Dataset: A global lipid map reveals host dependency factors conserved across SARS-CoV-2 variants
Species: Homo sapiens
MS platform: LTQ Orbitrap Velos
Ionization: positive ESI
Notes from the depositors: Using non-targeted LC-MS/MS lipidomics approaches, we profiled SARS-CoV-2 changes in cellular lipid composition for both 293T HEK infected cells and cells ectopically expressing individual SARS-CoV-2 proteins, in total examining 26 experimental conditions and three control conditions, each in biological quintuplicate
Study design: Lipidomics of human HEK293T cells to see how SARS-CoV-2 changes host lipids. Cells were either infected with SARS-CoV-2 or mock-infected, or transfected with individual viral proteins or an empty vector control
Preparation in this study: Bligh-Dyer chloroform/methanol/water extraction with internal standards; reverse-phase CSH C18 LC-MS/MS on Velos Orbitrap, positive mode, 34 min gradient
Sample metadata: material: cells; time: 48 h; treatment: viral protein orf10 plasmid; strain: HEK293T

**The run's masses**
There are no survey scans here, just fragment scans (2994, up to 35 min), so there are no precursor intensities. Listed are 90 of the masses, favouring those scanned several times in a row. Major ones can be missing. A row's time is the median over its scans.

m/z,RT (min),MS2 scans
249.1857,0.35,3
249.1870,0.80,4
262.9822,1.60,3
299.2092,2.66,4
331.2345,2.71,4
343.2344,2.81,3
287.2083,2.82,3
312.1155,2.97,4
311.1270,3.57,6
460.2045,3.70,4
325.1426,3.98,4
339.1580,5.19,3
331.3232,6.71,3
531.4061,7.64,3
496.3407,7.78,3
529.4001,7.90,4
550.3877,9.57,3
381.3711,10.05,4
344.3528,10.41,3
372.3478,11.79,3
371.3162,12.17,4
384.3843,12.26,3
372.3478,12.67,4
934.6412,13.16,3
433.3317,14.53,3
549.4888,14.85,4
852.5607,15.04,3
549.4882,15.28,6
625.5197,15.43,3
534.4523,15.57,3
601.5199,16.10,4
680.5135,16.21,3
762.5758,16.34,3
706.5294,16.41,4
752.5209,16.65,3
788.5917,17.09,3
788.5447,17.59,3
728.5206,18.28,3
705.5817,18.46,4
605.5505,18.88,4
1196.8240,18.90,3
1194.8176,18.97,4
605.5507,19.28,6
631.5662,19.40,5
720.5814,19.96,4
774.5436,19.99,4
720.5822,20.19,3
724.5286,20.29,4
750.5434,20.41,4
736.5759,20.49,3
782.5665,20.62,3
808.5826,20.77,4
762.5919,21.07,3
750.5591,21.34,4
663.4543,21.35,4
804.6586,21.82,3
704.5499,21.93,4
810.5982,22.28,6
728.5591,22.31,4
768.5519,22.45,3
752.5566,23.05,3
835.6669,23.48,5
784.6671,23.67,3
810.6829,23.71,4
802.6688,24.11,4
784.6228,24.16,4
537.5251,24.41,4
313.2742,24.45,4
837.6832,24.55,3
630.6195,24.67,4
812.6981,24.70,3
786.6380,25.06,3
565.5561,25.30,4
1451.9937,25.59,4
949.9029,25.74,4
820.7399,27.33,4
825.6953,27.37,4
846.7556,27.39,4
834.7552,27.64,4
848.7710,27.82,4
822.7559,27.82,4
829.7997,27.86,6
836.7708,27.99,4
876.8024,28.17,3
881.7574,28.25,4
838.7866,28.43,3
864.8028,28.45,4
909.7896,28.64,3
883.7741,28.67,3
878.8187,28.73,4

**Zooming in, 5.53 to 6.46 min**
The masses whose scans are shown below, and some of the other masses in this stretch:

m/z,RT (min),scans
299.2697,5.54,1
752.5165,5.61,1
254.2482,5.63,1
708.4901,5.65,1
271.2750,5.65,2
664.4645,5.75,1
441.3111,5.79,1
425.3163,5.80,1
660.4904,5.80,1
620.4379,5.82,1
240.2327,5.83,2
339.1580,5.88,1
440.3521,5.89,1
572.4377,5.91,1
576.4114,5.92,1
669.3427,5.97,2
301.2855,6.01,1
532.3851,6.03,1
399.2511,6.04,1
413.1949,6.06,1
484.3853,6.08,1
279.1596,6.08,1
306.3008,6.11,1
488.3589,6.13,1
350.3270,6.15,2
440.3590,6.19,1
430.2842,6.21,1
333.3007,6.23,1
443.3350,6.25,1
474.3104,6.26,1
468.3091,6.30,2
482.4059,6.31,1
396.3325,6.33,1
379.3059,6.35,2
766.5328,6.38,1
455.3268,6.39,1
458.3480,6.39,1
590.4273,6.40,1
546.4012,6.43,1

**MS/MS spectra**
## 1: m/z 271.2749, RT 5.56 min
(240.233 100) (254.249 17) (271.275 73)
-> [M+H]+ of C16H34N2O; a weak lead is N-[3-(methylamino)propyl]dodecanamide, CCCCCCCCCCCC(=O)NCCCNC or something close to it.
Peak formulas, by exact mass:
  m/z 271.275 precursor
  m/z 254.249 C16H32NO+ loss of NH3
  m/z 240.233 C15H30NO+ loss of CH5N

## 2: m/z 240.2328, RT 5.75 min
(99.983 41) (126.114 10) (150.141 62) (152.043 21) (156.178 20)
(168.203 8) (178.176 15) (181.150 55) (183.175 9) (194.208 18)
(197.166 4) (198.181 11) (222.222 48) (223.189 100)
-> Ion formula probably C15H30NO+. This scan alone may not settle the call. Some main peaks are unassigned, so the spectrum may be mixed.

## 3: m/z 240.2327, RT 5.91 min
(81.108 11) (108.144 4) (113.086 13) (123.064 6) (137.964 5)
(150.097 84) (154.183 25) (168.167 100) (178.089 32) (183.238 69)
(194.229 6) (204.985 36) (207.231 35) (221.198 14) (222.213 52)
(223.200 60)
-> Ion formula probably C15H30NO+. This scan alone may not settle the call. Some main peaks are unassigned, so the spectrum may be mixed.

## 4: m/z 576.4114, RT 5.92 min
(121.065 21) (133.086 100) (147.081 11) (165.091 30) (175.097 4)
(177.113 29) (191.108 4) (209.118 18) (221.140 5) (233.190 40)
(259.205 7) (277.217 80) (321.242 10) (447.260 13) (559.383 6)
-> [M+NH4]+ of C30H54O9; best candidate, uncertain: Anapoe-X-114, CC(C)(C)CC(C)(C)c1ccc(OCCOCCOCCOCCOCCOCCOCCOCCO)cc1. Class: Benzene and substituted derivatives.
Peak formulas, by exact mass:
  m/z 447.260 C22H39O9+ loss of C8H19N
  m/z 277.217 C18H29O2+
  m/z 233.190 C16H25O+
  m/z 221.140 C10H21O5+
  m/z 209.118 C12H17O3+
  m/z 191.108 C12H15O2+
  m/z 177.113 C8H17O4+
  m/z 175.097 C8H15O4+
  m/z 165.091 C10H13O2+
  m/z 147.081 C10H11O+
  m/z 133.086 C6H13O3+
  m/z 121.065 C8H9O+
Ranked candidates for C30H54O9 [M+NH4]+:
  Anapoe-X-114, CC(C)(C)CC(C)(C)c1ccc(OCCOCCOCCOCCOCCOCCOCCOCCO)cc1 (0.61)
  none of these (0.39)

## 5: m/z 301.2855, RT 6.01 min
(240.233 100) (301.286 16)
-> C17H37N2O2+; most likely C17H36N2O2 as [M+H]+. No structure assigned.
Peak formulas, by exact mass:
  m/z 301.286 precursor
  m/z 240.233 C15H30NO+ loss of C2H7NO
Ranked candidates for C17H36N2O2 [M+H]+:
  lauramidopropyl dimethylamine oxide, CCCCCCCCCCCC(=O)NCCC[N+](C)(C)[O-] (0.48)
  N-[2-(2-hydroxyethylamino)ethyl]tridecanamide, CCCCCCCCCCCCC(=O)NCCNCCO (0.07)
  N-[3-(2-hydroxyethylamino)propyl]dodecanamide, CCCCCCCCCCCC(=O)NCCCNCCO (0.04)
  none of these (0.41)

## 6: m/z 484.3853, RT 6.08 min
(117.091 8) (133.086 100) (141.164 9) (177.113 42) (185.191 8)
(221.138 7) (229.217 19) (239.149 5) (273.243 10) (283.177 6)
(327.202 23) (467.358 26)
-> [M+NH4]+ of C24H50O8; a weak lead is CCCCCCCCCCOCCOCCOCCOCCOCCOCCOCCO or something close to it. Class: Organooxygen compounds.
Peak formulas, by exact mass:
  m/z 467.358 C24H51O8+ loss of NH3
  m/z 327.202 C14H31O8+ loss of C10H23N
  m/z 239.149 C10H23O6+
  m/z 229.217 C14H29O2+
  m/z 221.138 C10H21O5+
  m/z 185.191 C12H25O+
  m/z 177.113 C8H17O4+
  m/z 141.164 C10H21+
  m/z 133.086 C6H13O3+
  m/z 117.091 C6H13O2+

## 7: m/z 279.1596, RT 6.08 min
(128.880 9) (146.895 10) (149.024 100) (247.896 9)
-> C16H23O4+; most likely C16H22O4 as [M+H]+. No structure assigned. Class: Benzene and substituted derivatives.
Peak formulas, by exact mass:
  m/z 149.024 C8H5O3+ loss of C8H18O
Ranked candidates for C16H22O4 [M+H]+:
  Dibutyl phthalate, CCCCOC(=O)c1ccccc1C(=O)OCCCC (0.30)
  Diisobutyl phthalate, CC(C)COC(=O)c1ccccc1C(=O)OCC(C)C (0.07)
  Octyl hydrogen phthalate, CCCCCCCCOC(=O)c1ccccc1C(=O)O (0.05)
  none of these (0.58)

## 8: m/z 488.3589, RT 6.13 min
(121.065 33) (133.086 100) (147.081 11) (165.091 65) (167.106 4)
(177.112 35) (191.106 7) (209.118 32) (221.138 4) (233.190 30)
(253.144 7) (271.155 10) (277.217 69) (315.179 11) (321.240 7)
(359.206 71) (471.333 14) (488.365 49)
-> Likely CC(C)(C)CC(C)(C)c1ccc(OCCOCCOCCOCCOCCOCCO)cc1 (C26H46O7, [M+NH4]+). Class: Benzene and substituted derivatives.
Peak formulas, by exact mass:
  m/z 488.365 precursor
  m/z 471.333 C26H47O7+ loss of NH3
  m/z 359.206 C18H31O7+ (piece *c1ccc(OCCOCCOCCOCCOCCOCCO)cc1)
  m/z 271.155 C14H23O5+
  m/z 253.144 C14H21O4+
  m/z 233.190 C16H25O+ (piece *CCOc1ccc(C(C)(C)CC(C)(C)C)cc1)
  m/z 209.118 C12H17O3+
  m/z 167.106 C10H15O2+
  m/z 165.091 C10H13O2+
  m/z 147.081 C10H11O+
  m/z 121.065 C8H9O+
Ranked candidates for C26H46O7 [M+NH4]+:
  CC(C)(C)CC(C)(C)c1ccc(OCCOCCOCCOCCOCCOCCO)cc1 (0.73)
  none of these (0.27)

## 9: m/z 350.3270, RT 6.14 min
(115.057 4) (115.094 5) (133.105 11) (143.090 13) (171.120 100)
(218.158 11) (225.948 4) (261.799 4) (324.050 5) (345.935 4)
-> Ion formula probably C19H44NO4+. The call may need more than this one scan. Some main peaks are unassigned, so the spectrum may be mixed.

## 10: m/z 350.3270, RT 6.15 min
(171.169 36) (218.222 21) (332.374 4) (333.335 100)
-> Ion formula probably C19H44NO4+. Another ion of the same compound would help confirm this. Some main peaks are unassigned, so the spectrum may be mixed.

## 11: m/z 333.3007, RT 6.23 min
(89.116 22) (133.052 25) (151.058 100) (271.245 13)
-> Ion formula probably C19H41O4+. This scan alone may not settle the call. Some main peaks are unassigned, so the spectrum may be mixed.

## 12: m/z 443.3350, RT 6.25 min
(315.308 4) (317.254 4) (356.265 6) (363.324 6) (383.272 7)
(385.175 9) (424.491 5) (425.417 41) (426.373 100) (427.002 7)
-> Ion formula probably C23H48NaO6+. Another ion of the same compound would help confirm this. Some main peaks are unassigned, so the spectrum may be mixed.

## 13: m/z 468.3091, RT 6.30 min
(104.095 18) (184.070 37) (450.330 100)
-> The ion is C22H47NO7P+. Some main peaks are unassigned, so the spectrum may be mixed.

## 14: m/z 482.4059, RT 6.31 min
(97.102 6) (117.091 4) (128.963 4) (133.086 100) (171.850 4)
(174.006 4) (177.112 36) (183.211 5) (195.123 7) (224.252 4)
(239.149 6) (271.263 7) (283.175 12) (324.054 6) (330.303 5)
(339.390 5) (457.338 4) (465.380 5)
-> C25H56NO7+; most likely C25H52O7 as [M+NH4]+. No structure assigned. This scan alone may not settle the call.
Peak formulas, by exact mass:
  m/z 465.380 C25H53O7+ loss of NH3
  m/z 283.175 C12H27O7+ loss of C13H29N
  m/z 239.149 C10H23O6+
  m/z 195.123 C8H19O5+
  m/z 183.211 C13H27+
  m/z 117.091 C6H13O2+
  m/z 97.102 C7H13+
Ranked candidates for C25H52O7 [M+NH4]+:
  CCCCCCCCCCCCCOCCOCCOCCOCCOCCOCCO (0.19)
  CCCCCCCCCCCC(C)OCCOCCOCCOCCOCCOCCO (in silico) (0.06)
  none of these (0.75)

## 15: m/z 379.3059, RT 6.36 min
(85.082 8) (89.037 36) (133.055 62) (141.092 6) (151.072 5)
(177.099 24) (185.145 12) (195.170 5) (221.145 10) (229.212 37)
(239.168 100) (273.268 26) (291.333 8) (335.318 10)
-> The ion is C20H43O6+. This scan alone may not settle the call. Some main peaks are unassigned, so the spectrum may be mixed.

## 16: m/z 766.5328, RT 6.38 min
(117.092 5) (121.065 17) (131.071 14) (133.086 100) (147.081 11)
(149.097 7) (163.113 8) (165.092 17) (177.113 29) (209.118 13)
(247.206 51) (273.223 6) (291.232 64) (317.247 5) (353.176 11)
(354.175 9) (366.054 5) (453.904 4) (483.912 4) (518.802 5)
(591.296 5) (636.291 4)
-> [M+NH4]+ of C39H72O13; a weak lead is CCCCCCCCCc1ccc(OCCOCCOCCOCCOCCOCCOCCOCCOCCOCCOCCOCCO)cc1 or something close to it. Class: Phenol ethers.
Peak formulas, by exact mass:
  m/z 354.175 C14H28NO9+
  m/z 353.176 C22H25O4+
  m/z 317.247 C21H33O2+
  m/z 291.232 C19H31O2+
  m/z 273.223 C19H29O+
  m/z 247.206 C17H27O+
  m/z 209.118 C12H17O3+
  m/z 177.113 C8H17O4+
  m/z 165.092 C10H13O2+
  m/z 149.097 C10H13O+
  m/z 147.081 C10H11O+
  m/z 133.086 C6H13O3+
  m/z 131.071 C6H11O3+
  m/z 121.065 C8H9O+
  m/z 117.092 C6H13O2+
Ranked candidates for C39H72O13 [M+NH4]+:
  CCCCCCCCCc1ccc(OCCOCCOCCOCCOCCOCCOCCOCCOCCOCCOCCOCCO)cc1 (0.36)
  CCC(C)CCC(CC)c1ccc(OCCOCCOCCOCCOCCOCCOCCOCCOCCOCCOCCOCCO)cc1 (0.04)
  CCCCCCC(C)(C)c1ccc(OCCOCCOCCOCCOCCOCCOCCOCCOCCOCCOCCOCCO)cc1 (0.03)
  none of these (0.57)

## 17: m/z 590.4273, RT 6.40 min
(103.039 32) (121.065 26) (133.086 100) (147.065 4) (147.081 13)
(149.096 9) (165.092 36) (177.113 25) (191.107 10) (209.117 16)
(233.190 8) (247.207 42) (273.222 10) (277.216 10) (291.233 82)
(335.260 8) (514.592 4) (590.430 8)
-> [M+NH4]+ of C31H56O9; a weak lead is CCCCCCCCCc1ccc(OCCOCCOCCOCCOCCOCCOCCOCCO)cc1 or something close to it.
Peak formulas, by exact mass:
  m/z 590.430 precursor
  m/z 291.233 C19H31O2+
  m/z 273.222 C19H29O+
  m/z 247.207 C17H27O+
  m/z 233.190 C16H25O+
  m/z 209.117 C12H17O3+
  m/z 191.107 C12H15O2+
  m/z 165.092 C10H13O2+
  m/z 149.096 C10H13O+
  m/z 147.081 C10H11O+
  m/z 147.065 C6H11O4+
  m/z 121.065 C8H9O+
  m/z 103.039 C4H7O3+
Ranked candidates for C31H56O9 [M+NH4]+:
  CCCCCCCCCc1ccc(OCCOCCOCCOCCOCCOCCOCCOCCO)cc1 (0.29)
  CCC(C)CCC(CC)c1ccc(OCCOCCOCCOCCOCCOCCOCCOCCO)cc1 (0.04)
  CCCCCCC(C)(C)c1ccc(OCCOCCOCCOCCOCCOCCOCCOCCO)cc1 (0.04)
  CCCCC(CCCC)c1ccc(OCCOCCOCCOCCOCCOCCOCCOCCO)cc1 (0.03)
  none of these (0.60)

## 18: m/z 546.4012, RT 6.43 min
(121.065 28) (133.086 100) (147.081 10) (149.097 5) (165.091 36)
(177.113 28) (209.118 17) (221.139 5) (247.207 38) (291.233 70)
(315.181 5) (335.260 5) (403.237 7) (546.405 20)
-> [M+NH4]+ of C29H52O8; a weak lead is CCCCCCCCCc1ccc(OCCOCCOCCOCCOCCOCCOCCO)cc1 or something close to it.
Peak formulas, by exact mass:
  m/z 546.405 precursor
  m/z 315.181 C16H27O6+
  m/z 291.233 C19H31O2+
  m/z 247.207 C17H27O+
  m/z 209.118 C12H17O3+
  m/z 165.091 C10H13O2+
  m/z 149.097 C10H13O+
  m/z 147.081 C10H11O+
  m/z 121.065 C8H9O+
Ranked candidates for C29H52O8 [M+NH4]+:
  CCCCCCCCCc1ccc(OCCOCCOCCOCCOCCOCCOCCO)cc1 (0.21)
  CCCCCCC(C)(C)c1ccc(OCCOCCOCCOCCOCCOCCOCCO)cc1 (0.17)
  none of these (0.62)

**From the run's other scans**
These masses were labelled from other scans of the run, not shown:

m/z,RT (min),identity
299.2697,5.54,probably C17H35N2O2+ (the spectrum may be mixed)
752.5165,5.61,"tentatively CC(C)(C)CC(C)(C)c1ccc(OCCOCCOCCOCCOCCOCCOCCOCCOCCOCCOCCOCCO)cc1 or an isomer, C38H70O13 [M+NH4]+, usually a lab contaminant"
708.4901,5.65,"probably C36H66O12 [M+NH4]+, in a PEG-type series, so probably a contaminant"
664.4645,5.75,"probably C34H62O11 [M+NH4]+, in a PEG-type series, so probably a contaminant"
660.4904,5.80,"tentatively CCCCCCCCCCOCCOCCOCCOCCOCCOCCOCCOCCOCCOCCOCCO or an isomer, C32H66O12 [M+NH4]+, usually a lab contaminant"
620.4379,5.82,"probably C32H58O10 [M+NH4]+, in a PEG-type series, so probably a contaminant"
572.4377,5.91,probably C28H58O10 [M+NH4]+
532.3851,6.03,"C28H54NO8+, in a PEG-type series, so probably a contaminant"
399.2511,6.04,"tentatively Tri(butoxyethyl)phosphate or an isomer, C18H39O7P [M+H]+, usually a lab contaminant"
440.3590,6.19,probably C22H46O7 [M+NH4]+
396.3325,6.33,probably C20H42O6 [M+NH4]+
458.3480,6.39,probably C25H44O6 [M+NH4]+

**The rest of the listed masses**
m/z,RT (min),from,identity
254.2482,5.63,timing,"probably [M+H-NH3]+ of the molecule that gives 271.2750 (tentatively N-[3-(methylamino)propyl]dodecanamide or an isomer), usually a lab contaminant"
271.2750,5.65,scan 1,"tentatively N-[3-(methylamino)propyl]dodecanamide or an isomer, C16H34N2O [M+H]+, usually a lab contaminant"
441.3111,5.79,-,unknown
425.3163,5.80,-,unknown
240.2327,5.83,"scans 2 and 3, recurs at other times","tentatively C15H30NO+ (the spectrum may be mixed) (perhaps background, or a peak's tail)"
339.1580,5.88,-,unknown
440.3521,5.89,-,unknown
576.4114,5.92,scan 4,"tentatively Anapoe-X-114, C30H54O9 [M+NH4]+, usually a lab contaminant"
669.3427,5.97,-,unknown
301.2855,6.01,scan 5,probably C17H36N2O2 [M+H]+
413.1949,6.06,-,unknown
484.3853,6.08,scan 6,"tentatively CCCCCCCCCCOCCOCCOCCOCCOCCOCCOCCO or an isomer, C24H50O8 [M+NH4]+, usually a lab contaminant"
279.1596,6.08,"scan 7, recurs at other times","probably C16H22O4 [M+H]+ (perhaps background, or a peak's tail)"
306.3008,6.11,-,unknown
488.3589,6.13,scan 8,"likely CC(C)(C)CC(C)(C)c1ccc(OCCOCCOCCOCCOCCOCCO)cc1, C26H46O7 [M+NH4]+, usually a lab contaminant"
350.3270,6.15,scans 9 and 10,tentatively C19H44NO4+ (the spectrum may be mixed)
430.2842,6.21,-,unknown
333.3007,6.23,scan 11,tentatively C19H41O4+ (the spectrum may be mixed)
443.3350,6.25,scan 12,tentatively C23H48NaO6+ (the spectrum may be mixed)
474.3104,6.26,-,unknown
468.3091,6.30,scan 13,probably C22H47NO7P+ (the spectrum may be mixed)
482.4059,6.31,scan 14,probably C25H52O7 [M+NH4]+
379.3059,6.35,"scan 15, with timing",probably [M+H]+ of the molecule that gives 396.3325 (C20H42O6)
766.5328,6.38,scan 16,"tentatively CCCCCCCCCc1ccc(OCCOCCOCCOCCOCCOCCOCCOCCOCCOCCOCCOCCO)cc1 or an isomer, C39H72O13 [M+NH4]+, usually a lab contaminant"
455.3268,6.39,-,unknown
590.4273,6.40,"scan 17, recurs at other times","tentatively CCCCCCCCCc1ccc(OCCOCCOCCOCCOCCOCCOCCOCCO)cc1 or an isomer, C31H56O9 [M+NH4]+, usually a lab contaminant (perhaps background, or a peak's tail)"
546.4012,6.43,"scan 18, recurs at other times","tentatively CCCCCCCCCc1ccc(OCCOCCOCCOCCOCCOCCOCCO)cc1 or an isomer, C29H52O8 [M+NH4]+, usually a lab contaminant (perhaps background, or a peak's tail)"

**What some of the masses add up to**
- At 5.65 min, 2 masses probably come from one molecule, tentatively N-[3-(methylamino)propyl]dodecanamide or an isomer (C16H34N2O), usually a lab contaminant: 271.2750 [M+H]+ and 254.2482 [M+H-NH3]+.
- At 6.33 min, 2 masses probably come from one molecule, C20H42O6: 396.3325 [M+NH4]+ and 379.3059 [M+H]+.